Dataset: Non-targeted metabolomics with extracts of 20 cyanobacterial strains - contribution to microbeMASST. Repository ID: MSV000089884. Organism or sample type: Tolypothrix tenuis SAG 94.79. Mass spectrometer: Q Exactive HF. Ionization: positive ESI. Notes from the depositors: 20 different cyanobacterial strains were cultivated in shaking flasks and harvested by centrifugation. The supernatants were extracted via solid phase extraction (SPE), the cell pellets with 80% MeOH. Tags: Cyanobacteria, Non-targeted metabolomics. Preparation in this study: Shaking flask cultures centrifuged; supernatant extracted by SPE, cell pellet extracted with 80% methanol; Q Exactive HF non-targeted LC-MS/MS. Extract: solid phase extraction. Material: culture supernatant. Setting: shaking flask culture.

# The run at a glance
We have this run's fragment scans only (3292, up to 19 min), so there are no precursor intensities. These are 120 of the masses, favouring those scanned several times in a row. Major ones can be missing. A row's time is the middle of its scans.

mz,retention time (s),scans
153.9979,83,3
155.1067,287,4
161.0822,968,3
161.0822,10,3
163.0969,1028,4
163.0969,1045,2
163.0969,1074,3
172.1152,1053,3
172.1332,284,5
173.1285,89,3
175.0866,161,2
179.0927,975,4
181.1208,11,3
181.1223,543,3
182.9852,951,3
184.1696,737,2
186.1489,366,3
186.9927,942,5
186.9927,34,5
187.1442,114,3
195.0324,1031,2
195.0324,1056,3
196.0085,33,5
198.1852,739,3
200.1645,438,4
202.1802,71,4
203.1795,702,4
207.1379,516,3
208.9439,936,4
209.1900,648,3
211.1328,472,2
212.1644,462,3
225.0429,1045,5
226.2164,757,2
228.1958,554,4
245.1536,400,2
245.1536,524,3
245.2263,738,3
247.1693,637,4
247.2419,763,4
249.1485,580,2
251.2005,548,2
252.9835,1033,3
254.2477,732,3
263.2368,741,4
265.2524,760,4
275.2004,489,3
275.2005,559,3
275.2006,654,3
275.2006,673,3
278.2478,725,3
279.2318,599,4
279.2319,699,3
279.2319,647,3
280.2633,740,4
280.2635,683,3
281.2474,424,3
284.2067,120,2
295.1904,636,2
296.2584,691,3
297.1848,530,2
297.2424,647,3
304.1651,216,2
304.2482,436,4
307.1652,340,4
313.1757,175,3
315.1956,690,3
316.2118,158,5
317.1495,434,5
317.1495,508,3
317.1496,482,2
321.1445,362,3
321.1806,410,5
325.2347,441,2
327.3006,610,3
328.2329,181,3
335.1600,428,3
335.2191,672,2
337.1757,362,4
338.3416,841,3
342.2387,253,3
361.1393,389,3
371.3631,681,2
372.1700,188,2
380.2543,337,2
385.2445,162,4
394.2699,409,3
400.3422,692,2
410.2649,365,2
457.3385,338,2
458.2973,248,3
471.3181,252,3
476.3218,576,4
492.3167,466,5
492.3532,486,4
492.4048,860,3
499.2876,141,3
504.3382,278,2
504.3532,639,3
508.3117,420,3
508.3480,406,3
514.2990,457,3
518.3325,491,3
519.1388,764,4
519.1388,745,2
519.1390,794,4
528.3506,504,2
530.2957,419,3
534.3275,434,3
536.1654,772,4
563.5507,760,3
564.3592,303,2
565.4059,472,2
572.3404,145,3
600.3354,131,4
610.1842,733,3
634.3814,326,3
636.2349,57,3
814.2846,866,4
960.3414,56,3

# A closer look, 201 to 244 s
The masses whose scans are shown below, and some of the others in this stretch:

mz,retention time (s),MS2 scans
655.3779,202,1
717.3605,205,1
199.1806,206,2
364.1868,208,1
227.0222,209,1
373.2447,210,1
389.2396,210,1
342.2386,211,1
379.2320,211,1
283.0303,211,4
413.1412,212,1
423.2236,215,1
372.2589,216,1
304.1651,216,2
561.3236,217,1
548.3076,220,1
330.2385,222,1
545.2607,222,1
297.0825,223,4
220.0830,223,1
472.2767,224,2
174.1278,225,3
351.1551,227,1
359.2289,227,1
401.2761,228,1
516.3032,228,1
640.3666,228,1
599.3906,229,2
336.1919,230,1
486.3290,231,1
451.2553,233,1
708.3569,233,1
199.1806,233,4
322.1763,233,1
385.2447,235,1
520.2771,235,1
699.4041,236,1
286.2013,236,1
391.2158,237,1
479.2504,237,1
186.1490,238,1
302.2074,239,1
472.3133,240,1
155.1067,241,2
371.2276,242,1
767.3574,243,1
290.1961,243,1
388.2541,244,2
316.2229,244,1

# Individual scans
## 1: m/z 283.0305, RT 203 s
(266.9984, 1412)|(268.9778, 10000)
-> Likely inorganic or metal-containing ion. (p = 0.80)

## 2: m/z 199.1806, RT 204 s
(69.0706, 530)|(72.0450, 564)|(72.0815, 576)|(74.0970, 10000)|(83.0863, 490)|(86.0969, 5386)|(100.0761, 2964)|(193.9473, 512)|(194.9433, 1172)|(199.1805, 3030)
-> C11H23N2O+; most likely C11H22N2O as [M+H]+. No structure assigned. (p = 0.91).
Assigned peaks: 69.0706 = C5H9+ loss of C6H14N2O; 72.0450 = C3H6NO+ loss of C8H17N; 72.0815 = C4H10N+ loss of C7H13NO; 74.0970 = C4H12N+ loss of C7H11NO; 83.0863 = C6H11+ loss of C5H12N2O; 86.0969 = C5H12N+ loss of C6H11NO; 100.0761 = C5H10NO+ loss of C6H13N; 199.1805 = C11H23N2O+ (precursor)
Chance of each structure for C11H22N2O [M+H]+: 3-cyclohexyl-1,1-diethylurea, CCN(CC)C(=O)NC1CCCCC1, p=0.20; not listed, p=0.80

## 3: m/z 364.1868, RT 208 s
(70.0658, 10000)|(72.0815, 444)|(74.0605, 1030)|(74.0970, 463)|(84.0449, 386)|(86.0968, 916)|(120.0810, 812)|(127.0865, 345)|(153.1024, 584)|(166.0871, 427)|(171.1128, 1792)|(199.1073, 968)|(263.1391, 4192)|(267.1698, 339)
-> Likely Thr-Pro-Phe, CC(O)C(N)C(=O)N1CCCC1C(=O)NC(Cc1ccccc1)C(=O)O or a close isomer (C18H25N3O5, [M+H]+). (p = 0.73). Likely class: Polypeptides.
Assigned peaks: 70.0658 = C4H8N+; 72.0815 = C4H10N+; 74.0605 = C3H8NO+; 74.0970 = C4H12N+; 86.0968 = C5H12N+; 120.0810 = C8H10N+; 153.1024 = C8H13N2O+; 166.0871 = C9H12NO2+ loss of C9H14N2O3; 171.1128 = C8H15N2O2+ loss of C10H11NO3; 199.1073 = C9H15N2O3+ loss of C9H11NO2; 263.1391 = C14H19N2O3+ loss of C4H7NO2

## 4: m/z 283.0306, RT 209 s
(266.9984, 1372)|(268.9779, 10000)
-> Likely inorganic or metal-containing ion. (p = 0.80)

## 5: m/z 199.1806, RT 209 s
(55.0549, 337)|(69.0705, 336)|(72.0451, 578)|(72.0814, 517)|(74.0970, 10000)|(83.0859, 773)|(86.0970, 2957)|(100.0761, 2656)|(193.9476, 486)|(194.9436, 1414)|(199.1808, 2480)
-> The ion is C11H23N2O+. (p = 1.00). Likely class: Organic carbonic acids and derivatives.
Assigned peaks: 72.0451 = C3H6NO+ loss of C8H17N; 72.0814 = C4H10N+ loss of C7H13NO; 74.0970 = C4H12N+ loss of C7H11NO; 83.0859 = C6H11+ loss of C5H12N2O; 86.0970 = C5H12N+ loss of C6H11NO; 100.0761 = C5H10NO+ loss of C6H13N; 199.1808 = C11H23N2O+ (precursor)

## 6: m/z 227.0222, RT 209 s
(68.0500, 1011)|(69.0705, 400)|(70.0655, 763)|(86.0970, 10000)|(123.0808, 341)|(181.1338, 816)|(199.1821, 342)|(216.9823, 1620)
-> Likely inorganic or metal-containing ion. This scan alone may not settle the call. (p = 0.78)

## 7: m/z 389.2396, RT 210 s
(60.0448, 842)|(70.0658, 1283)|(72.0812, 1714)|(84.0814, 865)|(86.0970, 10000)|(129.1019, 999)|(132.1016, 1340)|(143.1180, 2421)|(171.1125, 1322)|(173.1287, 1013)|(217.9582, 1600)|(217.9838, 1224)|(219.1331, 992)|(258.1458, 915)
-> C17H33N4O6+; most likely C17H32N4O6 as [M+H]+. No structure assigned. (p = 0.95).
Assigned peaks: 60.0448 = C2H6NO+; 70.0658 = C4H8N+; 72.0812 = C4H10N+; 84.0814 = C5H10N+; 86.0970 = C5H12N+; 129.1019 = C6H13N2O+; 132.1016 = C6H14NO2+; 143.1180 = C7H15N2O+; 171.1125 = C8H15N2O2+; 173.1287 = C8H17N2O2+; 258.1458 = C11H20N3O4+ loss of C6H13NO2

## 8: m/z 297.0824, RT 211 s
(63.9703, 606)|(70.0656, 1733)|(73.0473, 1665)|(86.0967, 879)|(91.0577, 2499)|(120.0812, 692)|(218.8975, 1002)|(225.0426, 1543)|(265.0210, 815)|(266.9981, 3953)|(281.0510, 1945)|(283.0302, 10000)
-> Reads as iron adduct ion (FeC10H25O4S+). (p = 0.68)

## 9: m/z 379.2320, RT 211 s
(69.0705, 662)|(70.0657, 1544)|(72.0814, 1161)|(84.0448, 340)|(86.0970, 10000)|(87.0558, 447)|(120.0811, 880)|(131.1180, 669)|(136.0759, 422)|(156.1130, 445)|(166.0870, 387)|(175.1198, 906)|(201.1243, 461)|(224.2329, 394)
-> Small ions: 131.1180 C6H15N2O+, 120.0811 C8H10N+, 86.0970 C5H12N+, 70.0657 C4H8N+. Possible markers: 86.0970 (leucine or isoleucine immonium), 70.0657 (proline immonium).

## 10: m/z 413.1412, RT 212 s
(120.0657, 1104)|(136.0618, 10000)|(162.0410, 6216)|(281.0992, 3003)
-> N6-Threonylcarbamoyladenosine, C15H20N6O8, [M+H]+, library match (level 2). SMILES O1C(CO)C(O)C(O)C1n1cnc2c(NC(=O)NC(C(=O)O)C(C)O)ncnc21.
Assigned peaks: 120.0657 = C4H10NO3+ (*NC(C(=O)O)C(C)O); 136.0618 = C5H6N5+ protonated adenine; 281.0992 = C10H13N6O4+ (*n1cnc2c(NC(=O)NC(C(=O)O)C(C)O)ncnc21)

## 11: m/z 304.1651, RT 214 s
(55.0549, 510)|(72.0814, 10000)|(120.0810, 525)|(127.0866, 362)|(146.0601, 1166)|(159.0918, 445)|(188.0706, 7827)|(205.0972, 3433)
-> Neutral formula C16H21N3O3 ([M+H]+); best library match Val-trp, SMILES CC(C)C(N)C(=O)NC(Cc1c[nH]c2ccccc12)C(=O)O.
Assigned peaks: 55.0549 = C4H7+; 72.0814 = C4H10N+ valine immonium; 120.0810 = C8H10N+ loss of C8H12N2O3; 127.0866 = C6H11N2O+ loss of C10H11NO2; 146.0601 = C9H8NO+ loss of C7H14N2O2; 159.0918 = C10H11N2+ tryptophan immonium; 188.0706 = C11H10NO2+ (*C(Cc1c[nH]c2ccccc12)C(=O)O); 205.0972 = C11H13N2O2+ (*NC(Cc1c[nH]c2ccccc12)C(=O)O)

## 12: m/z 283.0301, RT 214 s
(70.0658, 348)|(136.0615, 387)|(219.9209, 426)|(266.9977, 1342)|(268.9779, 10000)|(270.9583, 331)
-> Likely inorganic or metal-containing ion. (p = 0.80)

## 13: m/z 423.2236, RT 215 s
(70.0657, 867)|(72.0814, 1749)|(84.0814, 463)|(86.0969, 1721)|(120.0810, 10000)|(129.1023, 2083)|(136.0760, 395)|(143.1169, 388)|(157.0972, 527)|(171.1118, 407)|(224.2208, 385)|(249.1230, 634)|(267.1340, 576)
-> C20H31N4O6+; most likely C20H30N4O6 as [M+H]+. No structure assigned. (p = 0.97).
Assigned peaks: 70.0657 = C4H8N+; 72.0814 = C4H10N+; 84.0814 = C5H10N+; 86.0969 = C5H12N+; 120.0810 = C8H10N+; 129.1023 = C6H13N2O+; 157.0972 = C7H13N2O2+; 249.1230 = C13H17N2O3+ loss of C7H14N2O3; 267.1340 = C13H19N2O4+ loss of C7H12N2O2

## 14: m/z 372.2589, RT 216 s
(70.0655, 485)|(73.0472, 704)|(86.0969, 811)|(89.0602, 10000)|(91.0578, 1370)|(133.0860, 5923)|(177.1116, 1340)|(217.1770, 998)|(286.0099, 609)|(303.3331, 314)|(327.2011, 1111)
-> C16H38NO8+; most likely C16H34O8 as [M+NH4]+. No structure assigned. (p = 0.95). Likely class: Organooxygen compounds.
Assigned peaks: 89.0602 = C4H9O2+; 133.0860 = C6H13O3+; 177.1116 = C8H17O4+; 327.2011 = C14H31O8+ loss of C2H7N
Chance of each structure for C16H34O8 [M+NH4]+: CCOCCOCCOCCOCCOCCOCCOCCO, p=0.19; CC(C)(C)OOCCOCCOCCOCCOCCOCCO (in silico), p=0.09; not listed, p=0.72

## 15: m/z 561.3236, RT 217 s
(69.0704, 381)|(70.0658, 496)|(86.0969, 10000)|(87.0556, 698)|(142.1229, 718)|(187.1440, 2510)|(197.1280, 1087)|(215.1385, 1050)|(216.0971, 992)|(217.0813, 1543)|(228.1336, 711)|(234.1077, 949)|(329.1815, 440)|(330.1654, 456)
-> C24H45N6O9+; most likely C24H44N6O9 as [M+H]+. No structure assigned. (p = 0.95).
Assigned peaks: 70.0658 = C4H8N+; 86.0969 = C5H12N+; 87.0556 = C3H7N2O+; 142.1229 = C8H16NO+; 187.1440 = C9H19N2O2+; 197.1280 = C10H17N2O2+; 217.0813 = C6H11N5O4+•; 329.1815 = C13H29O9+

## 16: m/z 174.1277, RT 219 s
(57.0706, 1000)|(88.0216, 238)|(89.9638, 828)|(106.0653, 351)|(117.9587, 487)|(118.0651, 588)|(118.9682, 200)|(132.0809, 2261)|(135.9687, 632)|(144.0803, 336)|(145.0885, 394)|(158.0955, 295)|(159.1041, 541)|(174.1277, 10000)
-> [M+H]+ of C12H15N; best candidate, uncertain: 2,2,4-Trimethyl-1,2-dihydroquinoline, CC1=CC(C)(C)Nc2ccccc21. (p = 0.60).
Assigned peaks: 57.0706 = C4H9+ loss of C8H7N; 106.0653 = C7H8N+ loss of C5H8; 118.0651 = C8H8N+ loss of C4H8; 132.0809 = C9H10N+ loss of C3H6; 144.0803 = C10H10N+ loss of C2H6; 145.0885 = C10H11N+•; 159.1041 = C11H13N+•; 174.1277 = C12H16N+ (precursor)
Chance of each structure for C12H15N [M+H]+: 2,2,4-Trimethyl-1,2-dihydroquinoline, CC1=CC(C)(C)Nc2ccccc21, p=0.60; 3-tert-butyl-1H-indole, CC(C)(C)c1c[nH]c2ccccc12, p=0.06; 2-tert-butyl-3H-indole, CC(C)(C)C1=Nc2ccccc2C1, p=0.04; not listed, p=0.30

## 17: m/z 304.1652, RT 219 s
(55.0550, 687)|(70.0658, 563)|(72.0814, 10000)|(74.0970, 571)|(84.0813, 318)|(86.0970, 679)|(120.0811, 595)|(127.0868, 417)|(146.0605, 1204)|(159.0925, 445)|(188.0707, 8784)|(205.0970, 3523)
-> Val-trp, C16H21N3O3, [M+H]+, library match (level 2). SMILES CC(C)C(N)C(=O)NC(Cc1c[nH]c2ccccc12)C(=O)O.
Assigned peaks: 55.0550 = C4H7+; 70.0658 = C4H8N+; 72.0814 = C4H10N+ valine immonium; 84.0813 = C5H10N+; 86.0970 = C5H12N+; 120.0811 = C8H10N+ loss of C8H12N2O3; 127.0868 = C6H11N2O+ loss of C10H11NO2; 146.0605 = C9H8NO+ loss of C7H14N2O2; 159.0925 = C10H11N2+ tryptophan immonium; 188.0707 = C11H10NO2+ (*C(Cc1c[nH]c2ccccc12)C(=O)O); 205.0970 = C11H13N2O2+ (*NC(Cc1c[nH]c2ccccc12)C(=O)O)

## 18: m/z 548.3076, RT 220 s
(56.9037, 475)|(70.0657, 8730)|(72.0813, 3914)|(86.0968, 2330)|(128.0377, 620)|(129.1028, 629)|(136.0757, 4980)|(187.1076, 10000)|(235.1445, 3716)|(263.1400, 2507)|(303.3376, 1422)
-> Small ions: 136.0757 C8H10NO+, 129.1028 C6H13N2O+, 86.0968 C5H12N+, 72.0813 C4H10N+, 70.0657 C4H8N+. Possible markers: 136.0757 (tyrosine immonium), 86.0968 (leucine or isoleucine immonium), 70.0657 (proline immonium).

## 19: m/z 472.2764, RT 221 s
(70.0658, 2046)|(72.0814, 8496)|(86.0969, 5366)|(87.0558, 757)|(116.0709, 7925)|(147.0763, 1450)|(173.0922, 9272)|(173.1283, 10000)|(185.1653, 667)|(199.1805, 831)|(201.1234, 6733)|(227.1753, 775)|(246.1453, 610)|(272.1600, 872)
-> C21H38N5O7+; most likely C21H37N5O7 as [M+H]+. No structure assigned. (p = 0.99).
Assigned peaks: 70.0658 = C4H8N+; 72.0814 = C4H10N+; 86.0969 = C5H12N+; 87.0558 = C3H7N2O+; 116.0709 = C5H10NO2+; 147.0763 = C5H11N2O3+; 173.0922 = C7H13N2O3+; 173.1283 = C8H17N2O2+; 185.1653 = C10H21N2O+; 199.1805 = C11H23N2O+; 201.1234 = C9H17N2O3+; 227.1753 = C12H23N2O2+; 246.1453 = C10H20N3O4+
Chance of each structure for C21H37N5O7 [M+H]+: CC(C)CC(NC(=O)C(N)CO)C(=O)NC(C(=O)NCC(=O)N1CCCC1C(=O)O)C(C)C (in silico), p=0.12; not listed, p=0.88

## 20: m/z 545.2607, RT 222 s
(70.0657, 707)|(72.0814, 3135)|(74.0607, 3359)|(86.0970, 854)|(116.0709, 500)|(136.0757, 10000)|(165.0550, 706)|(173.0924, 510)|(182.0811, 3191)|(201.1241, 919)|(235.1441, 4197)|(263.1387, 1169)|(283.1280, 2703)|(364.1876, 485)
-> C27H37N4O8+; most likely C27H36N4O8 as [M+H]+. No structure assigned. (p = 1.00).
Assigned peaks: 70.0657 = C4H8N+; 72.0814 = C4H10N+; 74.0607 = C3H8NO+; 86.0970 = C5H12N+; 116.0709 = C5H10NO2+; 136.0757 = C8H10NO+; 165.0550 = C9H9O3+; 173.0924 = C7H13N2O3+; 182.0811 = C9H12NO3+; 201.1241 = C9H17N2O3+; 235.1441 = C13H19N2O2+; 263.1387 = C14H19N2O3+; 364.1876 = C18H26N3O5+ loss of C9H11NO3
Chance of each structure for C27H36N4O8 [M+H]+: CC(C)C(NC(=O)C(N)Cc1ccc(O)cc1)C(=O)NC(C(=O)NC(Cc1ccc(O)cc1)C(=O)O)C(C)O (in silico), p=0.18; not listed, p=0.82

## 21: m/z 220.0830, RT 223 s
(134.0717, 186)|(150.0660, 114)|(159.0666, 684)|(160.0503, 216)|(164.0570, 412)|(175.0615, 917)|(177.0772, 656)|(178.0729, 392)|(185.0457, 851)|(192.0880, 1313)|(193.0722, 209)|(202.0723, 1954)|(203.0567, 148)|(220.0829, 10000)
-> [M+H]+ of C9H9N5O2; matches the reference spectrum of Nc1nc(=O)c2nc(C(=O)CC)cnc2[nH]1.
Assigned peaks: 134.0717 = C7H8N3+ loss of C2H2N2O2; 150.0660 = C7H8N3O+ loss of C2H2N2O; 159.0666 = C8H7N4+ loss of CH3NO2; 160.0503 = C8H6N3O+ loss of CH4N2O; 164.0570 = C6H6N5O+ (*c1cnc2[nH]c(N)nc(=O)c2n1); 175.0615 = C8H7N4O+ loss of CH3NO; 177.0772 = C8H9N4O+ loss of HNCO; 178.0729 = C7H8N5O+ loss of C2H2O; 185.0457 = C9H5N4O+ loss of H2O + NH3; 192.0880 = C8H10N5O+ loss of CO; 193.0722 = C8H9N4O2+ loss of HCN; 202.0723 = C9H8N5O+ loss of H2O; 203.0567 = C9H7N4O2+ loss of NH3; 220.0829 = C9H10N5O2+ (precursor)

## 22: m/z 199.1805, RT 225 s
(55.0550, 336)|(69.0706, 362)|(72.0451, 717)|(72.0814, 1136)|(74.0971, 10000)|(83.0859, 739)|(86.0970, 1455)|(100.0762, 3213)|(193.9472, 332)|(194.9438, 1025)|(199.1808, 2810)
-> The ion is C11H23N2O+. (p = 1.00).
Assigned peaks: 72.0451 = C3H6NO+ loss of C8H17N; 72.0814 = C4H10N+ loss of C7H13NO; 74.0971 = C4H12N+ loss of C7H11NO; 83.0859 = C6H11+ loss of C5H12N2O; 86.0970 = C5H12N+ loss of C6H11NO; 100.0762 = C5H10NO+ loss of C6H13N; 199.1808 = C11H23N2O+ (precursor)

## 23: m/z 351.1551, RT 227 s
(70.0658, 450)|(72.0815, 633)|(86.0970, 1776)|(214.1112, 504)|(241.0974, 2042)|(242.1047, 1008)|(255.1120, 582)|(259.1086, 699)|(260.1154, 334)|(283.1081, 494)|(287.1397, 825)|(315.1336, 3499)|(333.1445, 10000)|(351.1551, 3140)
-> C17H23N2O6+; most likely C17H22N2O6 as [M+H]+. No structure assigned. (p = 0.87).
Assigned peaks: 70.0658 = C4H8N+; 72.0815 = C4H10N+; 86.0970 = C5H12N+; 241.0974 = C14H13N2O2+; 242.1047 = C14H14N2O2+•; 259.1086 = C14H15N2O3+ loss of C3H8O3; 283.1081 = C16H15N2O3+; 287.1397 = C16H19N2O3+ loss of CH2O2 + H2O; 333.1445 = C17H21N2O5+ loss of H2O; 351.1551 = C17H23N2O6+ (precursor)

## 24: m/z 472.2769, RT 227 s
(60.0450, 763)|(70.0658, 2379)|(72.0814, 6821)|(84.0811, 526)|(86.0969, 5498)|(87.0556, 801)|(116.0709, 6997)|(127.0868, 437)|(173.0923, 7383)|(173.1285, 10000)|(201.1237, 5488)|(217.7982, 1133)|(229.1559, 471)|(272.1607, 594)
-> C21H38N5O7+; most likely C21H37N5O7 as [M+H]+. No structure assigned. (p = 0.99).
Assigned peaks: 60.0450 = C2H6NO+; 70.0658 = C4H8N+; 72.0814 = C4H10N+; 84.0811 = C5H10N+; 86.0969 = C5H12N+; 87.0556 = C3H7N2O+; 116.0709 = C5H10NO2+; 127.0868 = C6H11N2O+; 173.0923 = C7H13N2O3+; 173.1285 = C8H17N2O2+; 201.1237 = C9H17N2O3+; 229.1559 = C11H21N2O3+; 272.1607 = C12H22N3O4+
Chance of each structure for C21H37N5O7 [M+H]+: CC(C)CC(NC(=O)C(N)CO)C(=O)NC(C(=O)NCC(=O)N1CCCC1C(=O)O)C(C)C (in silico), p=0.12; not listed, p=0.88

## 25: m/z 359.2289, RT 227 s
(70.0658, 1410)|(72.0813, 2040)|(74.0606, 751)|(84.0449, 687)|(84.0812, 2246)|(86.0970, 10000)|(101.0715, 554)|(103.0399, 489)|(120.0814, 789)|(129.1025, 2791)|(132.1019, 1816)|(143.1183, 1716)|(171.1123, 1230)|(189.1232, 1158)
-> C16H31N4O5+; most likely C16H30N4O5 as [M+H]+. No structure assigned. (p = 0.89).
Assigned peaks: 70.0658 = C4H8N+; 72.0813 = C4H10N+; 74.0606 = C3H8NO+; 84.0449 = C4H6NO+; 84.0812 = C5H10N+; 86.0970 = C5H12N+; 101.0715 = C4H9N2O+; 103.0399 = C4H7O3+; 120.0814 = C8H10N+; 129.1025 = C6H13N2O+; 132.1019 = C6H14NO2+; 143.1183 = C7H15N2O+; 171.1123 = C8H15N2O2+ loss of C8H16N2O3; 189.1232 = C8H17N2O3+ loss of C8H14N2O2

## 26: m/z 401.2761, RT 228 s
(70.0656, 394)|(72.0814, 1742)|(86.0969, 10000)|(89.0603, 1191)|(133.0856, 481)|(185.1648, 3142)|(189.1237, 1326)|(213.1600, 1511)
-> C19H37N4O5+; most likely C19H36N4O5 as [M+H]+. No structure assigned. (p = 0.98).
Assigned peaks: 72.0814 = C4H10N+; 86.0969 = C5H12N+; 185.1648 = C10H21N2O+; 189.1237 = C8H17N2O3+; 213.1600 = C11H21N2O2+ loss of C8H16N2O3

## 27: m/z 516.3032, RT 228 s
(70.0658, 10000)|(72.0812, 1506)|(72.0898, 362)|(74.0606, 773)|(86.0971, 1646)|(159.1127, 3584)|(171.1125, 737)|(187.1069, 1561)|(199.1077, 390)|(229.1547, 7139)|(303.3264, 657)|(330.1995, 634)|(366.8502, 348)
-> Best ion formula, uncertain: C23H42N5O8+. The call may need more than this one scan. (p = 0.70).
Assigned peaks: 70.0658 = C4H8N+; 72.0812 = C4H10N+; 74.0606 = C3H8NO+; 86.0971 = C5H12N+; 159.1127 = C7H15N2O2+; 171.1125 = C8H15N2O2+; 229.1547 = C11H21N2O3+; 330.1995 = C10H28N5O7+ loss of C13H14O

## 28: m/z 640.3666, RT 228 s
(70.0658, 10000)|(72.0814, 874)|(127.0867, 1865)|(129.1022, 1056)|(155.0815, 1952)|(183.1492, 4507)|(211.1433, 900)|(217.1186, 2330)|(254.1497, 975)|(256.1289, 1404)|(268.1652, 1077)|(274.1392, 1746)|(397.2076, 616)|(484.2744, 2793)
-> C29H50N7O9+; most likely C29H49N7O9 as [M+H]+. No structure assigned. (p = 0.95).
Assigned peaks: 70.0658 = C4H8N+; 72.0814 = C4H10N+; 127.0867 = C6H11N2O+; 129.1022 = C6H13N2O+; 155.0815 = C7H11N2O2+; 183.1492 = C10H19N2O+; 217.1186 = C9H17N2O4+; 254.1497 = C12H20N3O3+; 256.1289 = C11H18N3O4+; 274.1392 = C9H18N6O4+•; 484.2744 = C17H38N7O9+ loss of C12H12

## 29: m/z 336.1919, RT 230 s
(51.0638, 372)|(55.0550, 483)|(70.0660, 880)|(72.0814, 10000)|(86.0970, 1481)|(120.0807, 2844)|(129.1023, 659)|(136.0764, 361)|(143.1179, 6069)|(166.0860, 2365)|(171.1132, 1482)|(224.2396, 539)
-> C17H26N3O4+; most likely C17H25N3O4 as [M+H]+. No structure assigned. (p = 0.97).
Assigned peaks: 55.0550 = C4H7+; 70.0660 = C4H8N+; 72.0814 = C4H10N+; 86.0970 = C5H12N+; 120.0807 = C8H10N+; 129.1023 = C6H13N2O+; 143.1179 = C7H15N2O+ loss of C10H11NO3; 166.0860 = C9H12NO2+ loss of C8H14N2O2; 171.1132 = C8H15N2O2+ loss of C9H11NO2
Chance of each structure for C17H25N3O4 [M+H]+: Ala-Val-Phe, CC(N)C(=O)NC(C(=O)NC(Cc1ccccc1)C(=O)O)C(C)C, p=0.24; Val-Ala-Phe, CC(NC(=O)C(N)C(C)C)C(=O)NC(Cc1ccccc1)C(=O)O, p=0.22; not listed, p=0.54

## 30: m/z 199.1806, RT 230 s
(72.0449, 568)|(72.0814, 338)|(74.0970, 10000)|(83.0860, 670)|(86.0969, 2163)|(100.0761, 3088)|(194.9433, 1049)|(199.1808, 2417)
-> The ion is C11H23N2O+. (p = 1.00).
Assigned peaks: 72.0449 = C3H6NO+ loss of C8H17N; 74.0970 = C4H12N+ loss of C7H11NO; 83.0860 = C6H11+ loss of C5H12N2O; 86.0969 = C5H12N+ loss of C6H11NO; 100.0761 = C5H10NO+ loss of C6H13N; 199.1808 = C11H23N2O+ (precursor)

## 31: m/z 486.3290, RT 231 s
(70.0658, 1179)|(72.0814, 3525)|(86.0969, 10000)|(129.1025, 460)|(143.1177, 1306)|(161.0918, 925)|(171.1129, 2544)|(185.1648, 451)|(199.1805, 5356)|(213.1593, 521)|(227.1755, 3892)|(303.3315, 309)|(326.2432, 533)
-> Best ion formula, uncertain: C23H44N5O6+. (p = 0.51).
Assigned peaks: 70.0658 = C4H8N+; 72.0814 = C4H10N+; 86.0969 = C5H12N+; 129.1025 = C6H13N2O+; 143.1177 = C7H15N2O+; 161.0918 = C6H13N2O3+; 171.1129 = C8H15N2O2+; 185.1648 = C10H21N2O+; 199.1805 = C11H23N2O+; 213.1593 = C11H21N2O2+; 227.1755 = C12H23N2O2+

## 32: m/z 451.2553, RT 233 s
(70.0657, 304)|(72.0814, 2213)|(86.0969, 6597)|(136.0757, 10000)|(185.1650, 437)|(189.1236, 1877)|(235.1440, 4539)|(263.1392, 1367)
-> C22H35N4O6+; most likely C22H34N4O6 as [M+H]+. No structure assigned. (p = 0.99).
Assigned peaks: 72.0814 = C4H10N+; 86.0969 = C5H12N+; 136.0757 = C8H10NO+; 185.1650 = C10H21N2O+; 189.1236 = C8H17N2O3+; 235.1440 = C13H19N2O2+; 263.1392 = C14H19N2O3+ loss of C8H16N2O3

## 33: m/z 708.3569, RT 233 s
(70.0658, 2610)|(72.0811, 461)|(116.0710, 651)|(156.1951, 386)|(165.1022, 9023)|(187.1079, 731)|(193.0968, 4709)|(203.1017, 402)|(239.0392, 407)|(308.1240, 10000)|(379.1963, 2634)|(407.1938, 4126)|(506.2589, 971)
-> Small ions: 165.1022 C9H13N2O+, 116.0710 C5H10NO2+.

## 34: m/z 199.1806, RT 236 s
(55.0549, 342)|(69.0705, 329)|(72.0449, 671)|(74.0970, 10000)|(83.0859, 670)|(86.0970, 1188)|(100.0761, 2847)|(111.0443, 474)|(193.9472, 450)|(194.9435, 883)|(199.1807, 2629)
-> C11H23N2O+; most likely C11H22N2O as [M+H]+. No structure assigned. (p = 0.94). Likely class: Organic carbonic acids and derivatives.
Assigned peaks: 72.0449 = C3H6NO+ loss of C8H17N; 74.0970 = C4H12N+ loss of C7H11NO; 83.0859 = C6H11+ loss of C5H12N2O; 86.0970 = C5H12N+ loss of C6H11NO; 100.0761 = C5H10NO+ loss of C6H13N; 199.1807 = C11H23N2O+ (precursor)
Chance of each structure for C11H22N2O [M+H]+: 3-cyclohexyl-1,1-diethylurea, CCN(CC)C(=O)NC1CCCCC1, p=0.20; not listed, p=0.80

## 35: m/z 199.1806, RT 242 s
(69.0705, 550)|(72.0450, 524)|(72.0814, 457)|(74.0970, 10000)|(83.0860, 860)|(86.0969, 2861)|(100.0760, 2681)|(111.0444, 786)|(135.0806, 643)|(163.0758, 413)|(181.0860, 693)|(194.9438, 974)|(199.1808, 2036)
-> C11H23N2O+; most likely C11H22N2O as [M+H]+. No structure assigned. (p = 0.92).
Assigned peaks: 69.0705 = C5H9+ loss of C6H14N2O; 72.0450 = C3H6NO+ loss of C8H17N; 72.0814 = C4H10N+ loss of C7H13NO; 74.0970 = C4H12N+ loss of C7H11NO; 83.0860 = C6H11+ loss of C5H12N2O; 86.0969 = C5H12N+ loss of C6H11NO; 100.0760 = C5H10NO+ loss of C6H13N; 199.1808 = C11H23N2O+ (precursor)
Chance of each structure for C11H22N2O [M+H]+: 3-cyclohexyl-1,1-diethylurea, CCN(CC)C(=O)NC1CCCCC1, p=0.20; not listed, p=0.80

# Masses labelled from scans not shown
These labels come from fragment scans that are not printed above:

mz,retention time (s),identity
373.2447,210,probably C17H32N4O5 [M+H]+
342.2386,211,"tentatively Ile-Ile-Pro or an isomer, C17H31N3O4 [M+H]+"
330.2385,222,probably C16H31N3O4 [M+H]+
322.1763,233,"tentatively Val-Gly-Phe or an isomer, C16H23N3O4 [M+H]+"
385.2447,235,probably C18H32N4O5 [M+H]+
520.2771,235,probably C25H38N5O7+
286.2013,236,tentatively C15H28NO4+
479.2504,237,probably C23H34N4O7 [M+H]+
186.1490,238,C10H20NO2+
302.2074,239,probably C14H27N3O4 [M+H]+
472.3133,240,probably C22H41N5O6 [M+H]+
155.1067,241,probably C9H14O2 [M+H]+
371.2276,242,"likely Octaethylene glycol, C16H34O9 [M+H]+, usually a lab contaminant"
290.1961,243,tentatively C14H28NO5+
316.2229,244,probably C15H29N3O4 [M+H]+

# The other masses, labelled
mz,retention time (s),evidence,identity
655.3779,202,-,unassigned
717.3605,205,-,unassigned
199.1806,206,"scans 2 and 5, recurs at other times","probably C11H22N2O [M+H]+ (perhaps background, or a peak's tail)"
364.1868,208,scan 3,"likely Thr-Pro-Phe or an isomer, C18H25N3O5 [M+H]+"
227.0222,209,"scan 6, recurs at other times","probably an inorganic or metal-containing ion (perhaps background, or a peak's tail)"
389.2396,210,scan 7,probably C17H32N4O6 [M+H]+
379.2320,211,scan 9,unassigned
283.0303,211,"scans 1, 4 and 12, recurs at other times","probably an inorganic or metal-containing ion (perhaps background, or a peak's tail)"
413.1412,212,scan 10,"putatively N6-Threonylcarbamoyladenosine, C15H20N6O8 [M+H]+"
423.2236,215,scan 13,probably C20H30N4O6 [M+H]+
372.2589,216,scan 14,probably C16H34O8 [M+NH4]+
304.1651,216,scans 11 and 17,"putatively Val-trp, C16H21N3O3 [M+H]+"
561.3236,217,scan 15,probably C24H44N6O9 [M+H]+
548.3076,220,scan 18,unassigned
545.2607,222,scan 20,probably C27H36N4O8 [M+H]+
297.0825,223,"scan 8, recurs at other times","probably an iron adduct ion (perhaps background, or a peak's tail)"
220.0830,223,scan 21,"putatively CCC(=O)c1cnc2[nH]c(N)nc(=O)c2n1, C9H9N5O2 [M+H]+"
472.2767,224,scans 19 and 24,probably C21H37N5O7 [M+H]+
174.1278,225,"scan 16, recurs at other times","tentatively 2,2,4-Trimethyl-1,2-dihydroquinoline, C12H15N [M+H]+, usually a lab contaminant (perhaps background, or a peak's tail)"
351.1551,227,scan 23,probably C17H22N2O6 [M+H]+
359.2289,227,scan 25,probably C16H30N4O5 [M+H]+
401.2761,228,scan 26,probably C19H36N4O5 [M+H]+
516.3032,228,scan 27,tentatively C23H42N5O8+
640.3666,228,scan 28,probably C29H49N7O9 [M+H]+
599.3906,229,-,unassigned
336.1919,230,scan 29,probably C17H25N3O4 [M+H]+
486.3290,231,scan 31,tentatively C23H44N5O6+
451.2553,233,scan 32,probably C22H34N4O6 [M+H]+
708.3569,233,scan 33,unassigned
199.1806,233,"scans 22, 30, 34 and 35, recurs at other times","probably C11H22N2O [M+H]+ (perhaps background, or a peak's tail)"
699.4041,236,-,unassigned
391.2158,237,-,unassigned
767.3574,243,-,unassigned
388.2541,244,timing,"probably [M+NH4]+ of the molecule that gives 371.2276 (likely Octaethylene glycol), usually a lab contaminant"

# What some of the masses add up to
- At 242 s, 2 masses probably come from one molecule, likely Octaethylene glycol (C16H34O9), usually a lab contaminant: 371.2276 [M+H]+ and 388.2541 [M+NH4]+.